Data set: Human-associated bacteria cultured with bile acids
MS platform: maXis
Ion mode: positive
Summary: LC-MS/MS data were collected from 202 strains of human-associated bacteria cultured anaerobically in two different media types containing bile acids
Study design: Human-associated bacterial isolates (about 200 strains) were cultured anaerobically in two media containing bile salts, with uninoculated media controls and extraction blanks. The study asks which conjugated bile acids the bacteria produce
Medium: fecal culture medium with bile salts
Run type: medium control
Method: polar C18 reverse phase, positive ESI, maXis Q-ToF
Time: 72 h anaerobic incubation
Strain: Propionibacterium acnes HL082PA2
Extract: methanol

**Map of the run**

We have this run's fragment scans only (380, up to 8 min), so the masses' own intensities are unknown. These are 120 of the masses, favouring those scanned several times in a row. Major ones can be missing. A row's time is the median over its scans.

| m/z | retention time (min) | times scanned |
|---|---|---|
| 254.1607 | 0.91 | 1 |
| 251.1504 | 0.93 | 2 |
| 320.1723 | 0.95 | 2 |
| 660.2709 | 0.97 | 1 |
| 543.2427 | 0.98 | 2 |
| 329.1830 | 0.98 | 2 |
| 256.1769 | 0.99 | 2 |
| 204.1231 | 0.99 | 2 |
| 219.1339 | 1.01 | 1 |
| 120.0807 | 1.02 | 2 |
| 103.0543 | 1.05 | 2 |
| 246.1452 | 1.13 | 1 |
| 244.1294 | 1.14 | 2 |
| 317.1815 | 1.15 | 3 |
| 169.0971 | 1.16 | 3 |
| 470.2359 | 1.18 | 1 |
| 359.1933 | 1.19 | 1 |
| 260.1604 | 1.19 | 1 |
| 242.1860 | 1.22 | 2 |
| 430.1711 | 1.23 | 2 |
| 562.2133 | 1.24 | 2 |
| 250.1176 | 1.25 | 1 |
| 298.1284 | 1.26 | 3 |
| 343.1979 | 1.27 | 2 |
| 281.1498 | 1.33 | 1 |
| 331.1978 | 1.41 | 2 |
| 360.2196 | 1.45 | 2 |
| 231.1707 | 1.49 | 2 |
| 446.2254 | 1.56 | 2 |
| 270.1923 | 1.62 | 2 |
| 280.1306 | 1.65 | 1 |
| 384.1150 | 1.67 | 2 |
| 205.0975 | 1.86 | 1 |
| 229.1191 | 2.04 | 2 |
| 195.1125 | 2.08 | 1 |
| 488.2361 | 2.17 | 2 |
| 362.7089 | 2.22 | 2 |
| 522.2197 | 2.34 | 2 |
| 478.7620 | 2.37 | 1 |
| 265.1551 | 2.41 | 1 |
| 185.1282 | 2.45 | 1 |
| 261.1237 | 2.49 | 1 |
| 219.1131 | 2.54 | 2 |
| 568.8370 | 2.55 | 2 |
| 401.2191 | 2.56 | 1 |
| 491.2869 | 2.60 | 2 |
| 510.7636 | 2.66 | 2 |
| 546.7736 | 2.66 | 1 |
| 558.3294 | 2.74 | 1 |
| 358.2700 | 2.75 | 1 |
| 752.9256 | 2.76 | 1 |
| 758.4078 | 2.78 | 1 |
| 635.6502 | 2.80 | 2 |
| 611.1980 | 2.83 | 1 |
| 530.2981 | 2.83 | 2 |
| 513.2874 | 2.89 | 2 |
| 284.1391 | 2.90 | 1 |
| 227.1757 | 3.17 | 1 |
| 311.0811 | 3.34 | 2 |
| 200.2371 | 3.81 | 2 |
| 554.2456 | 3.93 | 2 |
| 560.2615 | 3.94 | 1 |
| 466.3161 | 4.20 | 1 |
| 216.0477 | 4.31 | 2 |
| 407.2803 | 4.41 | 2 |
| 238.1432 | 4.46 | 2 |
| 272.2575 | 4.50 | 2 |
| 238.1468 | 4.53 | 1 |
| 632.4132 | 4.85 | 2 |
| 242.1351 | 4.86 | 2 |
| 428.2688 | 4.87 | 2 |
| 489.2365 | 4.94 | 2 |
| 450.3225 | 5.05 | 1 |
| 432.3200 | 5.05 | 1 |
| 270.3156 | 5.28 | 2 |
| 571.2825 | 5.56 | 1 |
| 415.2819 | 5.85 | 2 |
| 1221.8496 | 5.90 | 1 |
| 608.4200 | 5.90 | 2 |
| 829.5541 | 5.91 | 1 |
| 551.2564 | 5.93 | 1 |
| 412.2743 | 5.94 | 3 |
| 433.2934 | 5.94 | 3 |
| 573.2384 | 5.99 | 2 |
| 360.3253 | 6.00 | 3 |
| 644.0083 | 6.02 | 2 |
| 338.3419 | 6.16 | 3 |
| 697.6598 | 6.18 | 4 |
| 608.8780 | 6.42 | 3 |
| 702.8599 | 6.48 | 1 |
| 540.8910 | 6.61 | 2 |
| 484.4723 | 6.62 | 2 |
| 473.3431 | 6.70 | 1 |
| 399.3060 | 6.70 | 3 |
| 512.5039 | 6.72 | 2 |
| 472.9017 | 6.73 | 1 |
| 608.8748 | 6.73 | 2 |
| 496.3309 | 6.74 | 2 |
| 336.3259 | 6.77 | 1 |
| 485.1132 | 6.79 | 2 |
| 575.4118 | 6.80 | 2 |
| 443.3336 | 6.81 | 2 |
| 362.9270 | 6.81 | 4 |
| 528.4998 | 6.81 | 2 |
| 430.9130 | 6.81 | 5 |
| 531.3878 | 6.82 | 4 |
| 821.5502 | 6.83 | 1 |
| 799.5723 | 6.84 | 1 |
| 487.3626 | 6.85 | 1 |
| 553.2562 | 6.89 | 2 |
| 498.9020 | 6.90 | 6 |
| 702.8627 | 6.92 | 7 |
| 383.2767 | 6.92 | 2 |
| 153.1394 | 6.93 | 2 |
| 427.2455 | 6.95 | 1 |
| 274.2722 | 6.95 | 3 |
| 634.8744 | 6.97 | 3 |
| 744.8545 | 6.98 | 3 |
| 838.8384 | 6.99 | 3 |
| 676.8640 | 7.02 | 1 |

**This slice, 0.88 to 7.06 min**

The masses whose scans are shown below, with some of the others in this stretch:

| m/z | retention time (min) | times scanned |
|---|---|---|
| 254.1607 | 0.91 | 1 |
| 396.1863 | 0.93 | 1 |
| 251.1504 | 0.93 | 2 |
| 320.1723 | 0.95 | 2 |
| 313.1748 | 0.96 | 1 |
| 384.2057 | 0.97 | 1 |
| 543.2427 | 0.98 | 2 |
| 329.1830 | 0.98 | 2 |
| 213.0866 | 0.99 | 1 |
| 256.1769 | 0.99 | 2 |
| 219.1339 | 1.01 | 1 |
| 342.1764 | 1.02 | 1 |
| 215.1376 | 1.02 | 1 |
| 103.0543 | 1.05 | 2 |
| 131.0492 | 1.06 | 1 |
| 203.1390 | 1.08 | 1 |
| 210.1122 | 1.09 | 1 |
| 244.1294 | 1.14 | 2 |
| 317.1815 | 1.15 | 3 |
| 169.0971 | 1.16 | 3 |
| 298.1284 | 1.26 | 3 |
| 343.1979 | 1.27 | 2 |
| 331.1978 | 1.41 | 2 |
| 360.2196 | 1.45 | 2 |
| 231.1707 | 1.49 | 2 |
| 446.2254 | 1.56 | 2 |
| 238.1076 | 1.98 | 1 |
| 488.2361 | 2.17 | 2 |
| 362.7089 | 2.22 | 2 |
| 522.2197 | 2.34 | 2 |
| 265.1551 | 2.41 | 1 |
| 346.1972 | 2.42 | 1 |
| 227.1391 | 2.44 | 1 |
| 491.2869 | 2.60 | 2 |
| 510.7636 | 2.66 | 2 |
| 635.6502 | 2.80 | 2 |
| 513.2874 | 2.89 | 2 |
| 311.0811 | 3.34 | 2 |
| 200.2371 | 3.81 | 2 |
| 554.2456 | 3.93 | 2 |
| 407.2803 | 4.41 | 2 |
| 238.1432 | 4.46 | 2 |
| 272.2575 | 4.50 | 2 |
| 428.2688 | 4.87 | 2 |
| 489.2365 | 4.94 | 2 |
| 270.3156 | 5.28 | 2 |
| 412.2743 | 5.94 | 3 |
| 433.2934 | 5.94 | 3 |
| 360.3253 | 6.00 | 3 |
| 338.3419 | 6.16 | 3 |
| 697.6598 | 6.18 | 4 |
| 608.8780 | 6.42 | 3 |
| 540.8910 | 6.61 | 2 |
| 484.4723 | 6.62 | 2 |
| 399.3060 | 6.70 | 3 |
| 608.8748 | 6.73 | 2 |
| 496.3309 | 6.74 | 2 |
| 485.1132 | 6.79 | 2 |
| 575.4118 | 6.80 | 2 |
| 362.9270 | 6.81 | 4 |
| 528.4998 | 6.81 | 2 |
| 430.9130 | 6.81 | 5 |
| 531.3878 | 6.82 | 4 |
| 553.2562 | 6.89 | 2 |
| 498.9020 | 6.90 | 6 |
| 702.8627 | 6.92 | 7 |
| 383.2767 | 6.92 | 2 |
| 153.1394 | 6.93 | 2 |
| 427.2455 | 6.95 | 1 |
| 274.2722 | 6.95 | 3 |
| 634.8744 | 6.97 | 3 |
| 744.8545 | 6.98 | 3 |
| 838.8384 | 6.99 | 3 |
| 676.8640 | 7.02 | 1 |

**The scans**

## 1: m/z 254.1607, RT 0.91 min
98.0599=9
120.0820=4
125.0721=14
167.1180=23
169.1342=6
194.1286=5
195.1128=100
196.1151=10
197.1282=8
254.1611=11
[M+H]+ of C11H19N5O2; a weak lead is Verpacamide A, NC(N)=NCCCC1NC(=O)C2CCCN2C1=O or something close to it. (p = 0.58). Likely class: Carboxylic acids and derivatives.
Annotated peaks:
197.1282: C10H17N2O2+ loss of CH3N3
195.1128: C10H15N2O2+ loss of CH5N3
194.1286: C10H16N3O+ loss of CH4N2O
169.1342: C9H17N2O+ loss of C2H3N3O
167.1180: C9H15N2O+ loss of C2H5N3O
98.0599: C5H8NO+ loss of C6H12N4O

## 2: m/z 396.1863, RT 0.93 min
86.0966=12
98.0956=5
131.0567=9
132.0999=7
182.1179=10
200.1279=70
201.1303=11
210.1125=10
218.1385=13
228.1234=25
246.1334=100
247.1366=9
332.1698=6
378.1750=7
Ion C16H30NO10+, likely [M+H]+ of C16H29NO10; structure open. (p = 0.81).
Annotated peaks:
378.1750: C16H28NO9+ loss of H2O
332.1698: C15H26NO7+ loss of CH2O2 + H2O
246.1334: C11H20NO5+ loss of C5H10O5
228.1234: C11H18NO4+ loss of C5H12O6
218.1385: C10H20NO4+ loss of C6H10O6
210.1125: C11H16NO3+
200.1279: C10H18NO3+ loss of C6H12O7
182.1179: C10H16NO2+
98.0956: C6H12N+
86.0966: C5H12N+

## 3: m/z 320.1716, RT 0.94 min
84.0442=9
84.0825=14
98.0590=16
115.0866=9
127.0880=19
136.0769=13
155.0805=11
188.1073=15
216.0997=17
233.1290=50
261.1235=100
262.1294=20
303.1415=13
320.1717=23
[M+H]+ of C15H21N5O3; a weak lead is N=C(N)NCCCC1NC(=O)C(Cc2ccc(O)cc2)NC1=O or something close to it. (p = 0.66).
Annotated peaks:
320.1717: precursor
261.1235: C14H17N2O3+ loss of CH5N3
233.1290: C13H17N2O2+ loss of C2H5N3O
216.0997: C11H12N4O+•
188.1073: C12H14NO+ loss of C3H8N4O2
155.0805: C7H11N2O2+ loss of C8H11N3O
115.0866: C5H11N2O+
98.0590: C5H8NO+
84.0442: C4H6NO+

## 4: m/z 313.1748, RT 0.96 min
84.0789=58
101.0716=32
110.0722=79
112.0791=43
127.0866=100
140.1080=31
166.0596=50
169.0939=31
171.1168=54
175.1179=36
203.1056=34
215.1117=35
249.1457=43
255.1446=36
Small ions: 171.1168 C13H15+, 127.0866 C6H11N2O+, 101.0716 C4H9N2O+. No formula scored well. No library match.

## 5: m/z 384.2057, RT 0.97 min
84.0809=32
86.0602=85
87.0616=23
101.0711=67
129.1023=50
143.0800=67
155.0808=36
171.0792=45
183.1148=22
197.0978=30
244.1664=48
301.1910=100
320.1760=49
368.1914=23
Small ions: 129.1023 C6H13N2O+, 101.0711 C4H9N2O+, 86.0602 C4H8NO+, 84.0809 C5H10N+. Possible markers: 84.0809 (lysine or pipecolate immonium). No formula scored well. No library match.

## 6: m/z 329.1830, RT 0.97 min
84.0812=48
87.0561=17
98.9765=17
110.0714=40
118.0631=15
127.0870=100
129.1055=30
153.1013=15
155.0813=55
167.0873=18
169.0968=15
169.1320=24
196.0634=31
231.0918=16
Tentative composition C14H25N4O5+. This scan alone may not settle the call. (p = 0.74).
Annotated peaks:
196.0634: C12H8N2O+•
169.0968: C8H13N2O2+ loss of C6H12N2O3
155.0813: C7H11N2O2+ loss of C7H14N2O3
153.1013: C8H13N2O+ loss of C6H12N2O4
127.0870: C6H11N2O+
110.0714: C5H8N3+
87.0561: C3H7N2O+
84.0812: C5H10N+

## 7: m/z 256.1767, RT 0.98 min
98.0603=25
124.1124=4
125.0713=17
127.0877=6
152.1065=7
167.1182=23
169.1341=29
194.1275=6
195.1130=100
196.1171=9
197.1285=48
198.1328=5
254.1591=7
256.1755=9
Tentative composition C11H22N5O2+. (p = 0.67). Likely class: Carboxylic acids and derivatives.
Possible structures for C11H21N5O2 [M+H]+ (probability):
0.16 CC(C)C1NC(=O)C(CCCNC(=N)N)NC1=O (in silico)
0.84 something else
Annotated peaks:
256.1755: precursor
197.1285: C10H17N2O2+ loss of CH5N3
195.1130: C10H15N2O2+ loss of CH7N3
194.1275: C10H16N3O+ loss of CH6N2O
169.1341: C9H17N2O+ loss of C2H5N3O
167.1182: C9H15N2O+ loss of C2H7N3O
152.1065: C9H14NO+ loss of C2H8N4O
125.0713: C6H9N2O+ loss of C5H13N3O
124.1124: C8H14N+ loss of C3H8N4O2
98.0603: C5H8NO+ loss of C6H14N4O

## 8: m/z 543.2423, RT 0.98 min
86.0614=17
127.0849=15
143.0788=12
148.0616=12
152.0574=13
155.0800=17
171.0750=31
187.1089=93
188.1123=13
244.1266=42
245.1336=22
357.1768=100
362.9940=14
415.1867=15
Ion C22H35N6O10+, likely [M+H]+ of C22H34N6O10; structure open. This scan alone may not settle the call. (p = 0.81).
Annotated peaks:
415.1867: C20H25N5O5+•
244.1266: C8H16N6O3+•
171.0750: C5H9N5O2+•
155.0800: C5H9N5O+•
152.0574: C5H6N5O+
148.0616: C6H6N5+

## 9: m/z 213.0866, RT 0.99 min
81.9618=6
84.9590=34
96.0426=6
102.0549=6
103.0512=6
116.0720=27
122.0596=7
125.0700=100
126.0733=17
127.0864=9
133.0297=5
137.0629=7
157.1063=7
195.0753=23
Ion C9H13N2O4+, likely [M+H]+ of C9H12N2O4; structure open. (p = 0.77).
Annotated peaks:
195.0753: C9H11N2O3+ loss of H2O
127.0864: C6H11N2O+ loss of C3H2O3
125.0700: C6H9N2O+ loss of C3H4O3
122.0596: C7H8NO+ loss of C2H5NO3
102.0549: C4H8NO2+ loss of C5H5NO2

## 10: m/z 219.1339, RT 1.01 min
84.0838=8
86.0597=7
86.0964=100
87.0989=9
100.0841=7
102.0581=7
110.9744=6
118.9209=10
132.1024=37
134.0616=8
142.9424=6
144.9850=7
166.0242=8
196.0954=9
Ion C9H19N2O4+, likely [M+H]+ of C9H18N2O4; structure open. (p = 0.81). Likely class: Carboxylic acids and derivatives.
Annotated peaks:
132.1024: C6H14NO2+ loss of C3H5NO2
86.0964: C5H12N+ loss of C4H7NO4
86.0597: C4H8NO+ loss of C5H11NO3

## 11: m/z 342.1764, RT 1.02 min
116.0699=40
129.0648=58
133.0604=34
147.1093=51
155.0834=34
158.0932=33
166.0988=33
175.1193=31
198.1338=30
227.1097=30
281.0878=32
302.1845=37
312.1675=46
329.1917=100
Small ions: 129.0648 C5H9N2O2+, 116.0699 C5H10NO2+. No formula scored well. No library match.

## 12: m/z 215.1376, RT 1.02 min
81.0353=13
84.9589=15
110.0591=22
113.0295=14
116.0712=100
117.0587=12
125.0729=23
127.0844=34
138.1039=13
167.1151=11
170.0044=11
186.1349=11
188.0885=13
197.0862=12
The ion is C10H19N2O3+. This scan alone may not settle the call.

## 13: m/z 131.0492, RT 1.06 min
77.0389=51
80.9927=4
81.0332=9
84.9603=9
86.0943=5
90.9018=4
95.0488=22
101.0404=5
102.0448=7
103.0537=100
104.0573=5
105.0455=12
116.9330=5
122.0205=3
The ion is C9H7O+. This scan alone may not settle the call. (p = 0.98).
Annotated peaks:
103.0537: C8H7+ loss of CO
81.0332: C5H5O+ loss of C4H2
77.0389: C6H5+ loss of C3H2O

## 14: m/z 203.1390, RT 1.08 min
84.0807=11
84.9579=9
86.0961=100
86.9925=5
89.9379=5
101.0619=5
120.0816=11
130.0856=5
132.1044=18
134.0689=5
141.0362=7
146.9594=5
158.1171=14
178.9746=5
Ion C9H19N2O3+, likely [M+H]+ of C9H18N2O3; structure open. (p = 0.79). Likely class: Carboxylic acids and derivatives.
Possible structures for C9H18N2O3 [M+H]+ (probability):
0.14 Ala-Ile, CCC(C)C(NC(=O)C(C)N)C(=O)O
0.06 Leu-ala, CC(C)CC(N)C(=O)NC(C)C(=O)O
0.05 Ala-Leu, CC(C)CC(NC(=O)C(C)N)C(=O)O
0.75 something else
Annotated peaks:
158.1171: C8H16NO2+ loss of CH3NO
130.0856: C6H12NO2+ loss of C3H7NO
120.0816: C8H10N+
86.0961: C5H12N+ loss of C4H7NO3
84.0807: C5H10N+ loss of C4H9NO3

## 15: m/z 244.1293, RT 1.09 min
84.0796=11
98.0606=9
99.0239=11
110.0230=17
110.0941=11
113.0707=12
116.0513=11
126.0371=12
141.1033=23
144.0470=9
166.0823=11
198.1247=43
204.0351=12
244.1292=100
The ion is C10H18N3O4+. This scan alone may not settle the call.

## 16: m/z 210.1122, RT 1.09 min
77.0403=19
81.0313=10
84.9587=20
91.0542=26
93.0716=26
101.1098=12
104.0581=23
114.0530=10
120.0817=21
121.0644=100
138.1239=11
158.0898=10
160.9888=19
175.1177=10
The ion is C11H16NO3+.

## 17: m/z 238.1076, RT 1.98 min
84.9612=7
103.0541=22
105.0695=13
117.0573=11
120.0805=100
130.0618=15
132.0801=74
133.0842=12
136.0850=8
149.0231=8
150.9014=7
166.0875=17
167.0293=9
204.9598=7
Ion C12H16NO4+, likely [M+H]+ of C12H15NO4; structure open. (p = 0.94). Likely class: Carboxylic acids and derivatives.
Possible structures for C12H15NO4 [M+H]+ (probability):
0.13 2-[(2-methoxyacetyl)amino]-3-phenylpropanoic acid, COCC(=O)NC(Cc1ccccc1)C(=O)O
0.06 N-lactoyl-phenylalanine, CC(O)C(=O)NC(Cc1ccccc1)C(=O)O
0.81 something else
Annotated peaks:
149.0231: C8H5O3+ loss of C4H11NO
132.0801: C9H10N+ loss of C3H6O4
120.0805: C8H10N+ loss of C4H6O4
117.0573: C8H7N+•
105.0695: C8H9+ loss of C4H7NO4
103.0541: C8H7+ loss of C4H9NO4

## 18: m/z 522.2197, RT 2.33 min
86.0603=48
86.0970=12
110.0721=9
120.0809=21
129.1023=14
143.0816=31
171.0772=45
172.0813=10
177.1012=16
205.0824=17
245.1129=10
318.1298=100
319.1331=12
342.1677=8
Ion C23H32N5O9+, likely [M+H]+ of C23H31N5O9; structure open. (p = 0.94).
Possible structures for C23H31N5O9 [M+H]+ (probability):
0.20 NCC(=O)NC(Cc1ccccc1)C(=O)N1CC(O)CC1C(=O)NCC(=O)NC(CCC(=O)O)C(=O)O (in silico)
0.80 something else
Annotated peaks:
318.1298: C12H20N3O7+
245.1129: C10H17N2O5+
205.0824: C7H13N2O5+
177.1012: C10H13N2O+
171.0772: C7H11N2O3+
143.0816: C6H11N2O2+
129.1023: C6H13N2O+
120.0809: C8H10N+
86.0970: C5H12N+
86.0603: C4H8NO+

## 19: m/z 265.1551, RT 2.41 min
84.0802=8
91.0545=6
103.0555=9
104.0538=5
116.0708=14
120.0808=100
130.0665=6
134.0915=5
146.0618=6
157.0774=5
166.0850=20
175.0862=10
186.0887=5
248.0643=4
Ion C14H21N2O3+, likely [M+H]+ of C14H20N2O3; structure open. (p = 0.96). Likely class: Carboxylic acids and derivatives.
Annotated peaks:
175.0862: C10H11N2O+ loss of C4H10O2
166.0850: C9H12NO2+ loss of C5H9NO
120.0808: C8H10N+ loss of C6H11NO3
116.0708: C5H10NO2+ loss of C9H11NO
91.0545: C7H7+ loss of C7H14N2O3
84.0802: C5H10N+ loss of C9H11NO3

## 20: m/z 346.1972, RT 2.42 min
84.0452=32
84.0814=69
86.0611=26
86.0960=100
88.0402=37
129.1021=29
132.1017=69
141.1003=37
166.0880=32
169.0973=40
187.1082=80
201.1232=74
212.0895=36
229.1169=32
Ion C15H28N3O6+, likely [M+H]+ of C15H27N3O6; structure open. (p = 0.91).
Annotated peaks:
229.1169: C10H17N2O4+ loss of C5H11NO2
201.1232: C9H17N2O3+ loss of C6H11NO3
187.1082: C8H15N2O3+ loss of C7H13NO3
169.0973: C8H13N2O2+ loss of C7H15NO4
132.1017: C6H14NO2+
129.1021: C6H13N2O+
86.0960: C5H12N+
84.0814: C5H10N+
84.0452: C4H6NO+

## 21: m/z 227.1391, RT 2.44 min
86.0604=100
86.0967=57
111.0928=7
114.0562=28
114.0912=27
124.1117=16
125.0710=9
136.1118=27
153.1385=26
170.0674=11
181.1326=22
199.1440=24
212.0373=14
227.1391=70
[M+H]+ of C11H18N2O3. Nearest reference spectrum cyclo(L-Leu-L-4-Hyp), CC(C)CC1NC(=O)C2CC(O)CN2C1=O; the fit is partial, so an isomer is as likely. (Organic acids and derivatives / Carboxylic acids and derivatives).
Annotated peaks:
227.1391: precursor
199.1440: C10H19N2O2+ loss of CO
181.1326: C10H17N2O+ loss of CH2O2
170.0674: C7H10N2O3+•
153.1385: C9H17N2+ loss of C2H2O3
136.1118: C9H14N+ loss of C2H5NO3
124.1117: C8H14N+ loss of C3H5NO3
114.0912: C6H12NO+ loss of C5H7NO2
86.0967: C5H12N+ loss of C6H7NO3
86.0604: C4H8NO+ loss of C7H11NO2

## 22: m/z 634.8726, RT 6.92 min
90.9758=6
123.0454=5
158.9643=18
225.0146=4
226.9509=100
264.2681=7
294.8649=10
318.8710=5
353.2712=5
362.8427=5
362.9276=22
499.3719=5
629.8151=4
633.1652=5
Reads as salt cluster ion. This scan alone may not settle the call. (p = 0.77)

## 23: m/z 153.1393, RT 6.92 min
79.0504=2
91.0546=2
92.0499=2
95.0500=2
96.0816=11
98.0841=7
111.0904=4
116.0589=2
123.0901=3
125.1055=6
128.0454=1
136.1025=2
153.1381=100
The ion is C9H17N2+. This scan alone may not settle the call.

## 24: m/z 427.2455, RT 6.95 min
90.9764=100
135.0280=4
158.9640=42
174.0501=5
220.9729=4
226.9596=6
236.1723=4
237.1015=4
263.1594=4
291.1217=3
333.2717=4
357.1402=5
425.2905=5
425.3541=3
Tentative composition C24H36NaO5+. This scan alone may not settle the call. Much of the strong signal is not assigned to this ion.

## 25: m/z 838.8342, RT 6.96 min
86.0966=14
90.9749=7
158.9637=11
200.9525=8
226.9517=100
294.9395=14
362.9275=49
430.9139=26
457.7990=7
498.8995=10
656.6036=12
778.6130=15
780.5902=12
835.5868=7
Reads as salt cluster ion. This scan alone may not settle the call. (p = 0.74)

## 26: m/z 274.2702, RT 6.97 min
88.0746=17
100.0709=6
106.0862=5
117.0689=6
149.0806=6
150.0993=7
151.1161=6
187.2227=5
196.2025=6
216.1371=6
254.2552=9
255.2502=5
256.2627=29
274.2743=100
No formula scored well. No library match.

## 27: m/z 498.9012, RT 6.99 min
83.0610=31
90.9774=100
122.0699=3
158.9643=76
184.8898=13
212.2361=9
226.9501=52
Reads as salt cluster ion. (p = 0.96)

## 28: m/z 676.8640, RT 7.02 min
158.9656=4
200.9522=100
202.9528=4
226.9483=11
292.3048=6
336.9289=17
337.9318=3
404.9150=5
Reads as inorganic or metal-containing ion. (p = 0.80)

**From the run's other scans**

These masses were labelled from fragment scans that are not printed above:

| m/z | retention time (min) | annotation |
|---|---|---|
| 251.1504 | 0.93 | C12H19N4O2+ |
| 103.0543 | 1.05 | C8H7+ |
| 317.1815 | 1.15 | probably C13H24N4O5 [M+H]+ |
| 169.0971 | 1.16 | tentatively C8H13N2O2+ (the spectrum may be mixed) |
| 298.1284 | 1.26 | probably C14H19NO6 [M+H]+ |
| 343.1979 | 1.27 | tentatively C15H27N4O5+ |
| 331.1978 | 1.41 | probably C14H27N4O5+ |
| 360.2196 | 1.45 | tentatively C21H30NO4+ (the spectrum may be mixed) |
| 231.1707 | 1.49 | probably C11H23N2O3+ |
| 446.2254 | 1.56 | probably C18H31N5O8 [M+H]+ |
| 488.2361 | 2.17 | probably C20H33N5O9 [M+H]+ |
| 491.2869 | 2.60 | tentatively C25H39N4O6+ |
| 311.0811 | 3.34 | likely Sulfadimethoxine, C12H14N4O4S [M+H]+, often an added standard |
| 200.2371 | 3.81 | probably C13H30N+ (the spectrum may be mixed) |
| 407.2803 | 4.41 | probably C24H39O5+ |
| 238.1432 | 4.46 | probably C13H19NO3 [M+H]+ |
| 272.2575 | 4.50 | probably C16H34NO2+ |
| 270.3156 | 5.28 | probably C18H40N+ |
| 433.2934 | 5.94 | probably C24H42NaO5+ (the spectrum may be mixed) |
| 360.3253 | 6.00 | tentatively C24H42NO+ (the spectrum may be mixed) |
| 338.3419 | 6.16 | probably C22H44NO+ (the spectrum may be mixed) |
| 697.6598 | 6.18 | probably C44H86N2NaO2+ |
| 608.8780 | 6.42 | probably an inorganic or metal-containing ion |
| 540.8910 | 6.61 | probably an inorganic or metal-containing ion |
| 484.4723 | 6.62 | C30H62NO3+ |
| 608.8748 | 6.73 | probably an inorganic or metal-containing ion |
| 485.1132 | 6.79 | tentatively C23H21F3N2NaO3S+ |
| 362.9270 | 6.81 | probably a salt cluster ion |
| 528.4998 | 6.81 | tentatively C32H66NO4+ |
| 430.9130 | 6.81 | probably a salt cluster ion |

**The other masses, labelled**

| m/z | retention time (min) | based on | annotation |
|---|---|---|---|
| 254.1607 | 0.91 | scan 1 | tentatively Verpacamide A or an isomer, C11H19N5O2 [M+H]+ |
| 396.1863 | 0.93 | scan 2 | probably C16H29NO10 [M+H]+ |
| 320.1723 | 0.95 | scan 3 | tentatively N=C(N)NCCCC1NC(=O)C(Cc2ccc(O)cc2)NC1=O or an isomer, C15H21N5O3 [M+H]+ |
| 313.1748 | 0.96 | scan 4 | unknown |
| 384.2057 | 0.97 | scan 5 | unknown |
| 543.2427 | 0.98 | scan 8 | probably C22H34N6O10 [M+H]+ |
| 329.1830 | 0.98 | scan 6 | tentatively C14H25N4O5+ |
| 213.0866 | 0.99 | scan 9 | probably C9H12N2O4 [M+H]+ |
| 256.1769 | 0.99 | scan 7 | tentatively C11H22N5O2+ |
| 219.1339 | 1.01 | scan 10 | probably C9H18N2O4 [M+H]+ |
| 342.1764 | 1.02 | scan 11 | unknown |
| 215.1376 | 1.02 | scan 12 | probably C10H19N2O3+ |
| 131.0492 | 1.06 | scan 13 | probably C9H7O+ |
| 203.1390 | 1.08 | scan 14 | probably C9H18N2O3 [M+H]+ |
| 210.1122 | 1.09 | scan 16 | probably C11H16NO3+ |
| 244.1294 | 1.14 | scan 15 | probably C10H18N3O4+ |
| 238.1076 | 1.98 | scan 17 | probably C12H15NO4 [M+H]+ |
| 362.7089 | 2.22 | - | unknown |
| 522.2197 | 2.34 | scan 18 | probably C23H31N5O9 [M+H]+ |
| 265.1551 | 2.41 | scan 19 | probably C14H20N2O3 [M+H]+ |
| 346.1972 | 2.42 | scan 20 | probably C15H27N3O6 [M+H]+ |
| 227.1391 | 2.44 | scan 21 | tentatively cyclo(L-Leu-L-4-Hyp) or an isomer, C11H18N2O3 [M+H]+ |
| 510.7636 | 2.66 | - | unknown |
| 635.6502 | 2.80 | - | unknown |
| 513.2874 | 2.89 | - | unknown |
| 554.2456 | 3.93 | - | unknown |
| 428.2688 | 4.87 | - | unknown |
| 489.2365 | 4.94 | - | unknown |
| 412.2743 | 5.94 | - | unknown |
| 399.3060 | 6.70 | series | probably a PEG-type polymer or detergent, in a series with steps of C2H4O |
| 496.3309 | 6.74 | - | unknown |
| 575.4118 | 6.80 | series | probably a PEG-type polymer or detergent, in a series with steps of C2H4O |
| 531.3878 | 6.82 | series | probably a PEG-type polymer or detergent, in a series with steps of C2H4O |
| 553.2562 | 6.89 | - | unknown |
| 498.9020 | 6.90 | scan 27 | probably a salt cluster ion |
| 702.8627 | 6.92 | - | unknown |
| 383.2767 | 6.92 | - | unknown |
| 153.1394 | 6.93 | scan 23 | probably C9H17N2+ |
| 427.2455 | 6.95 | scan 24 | tentatively C24H36NaO5+ (the spectrum may be mixed) |
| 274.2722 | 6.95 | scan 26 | unknown |
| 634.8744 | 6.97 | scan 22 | probably a salt cluster ion |
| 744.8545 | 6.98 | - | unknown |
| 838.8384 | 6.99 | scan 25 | probably a salt cluster ion |
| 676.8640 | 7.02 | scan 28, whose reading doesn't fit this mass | unknown |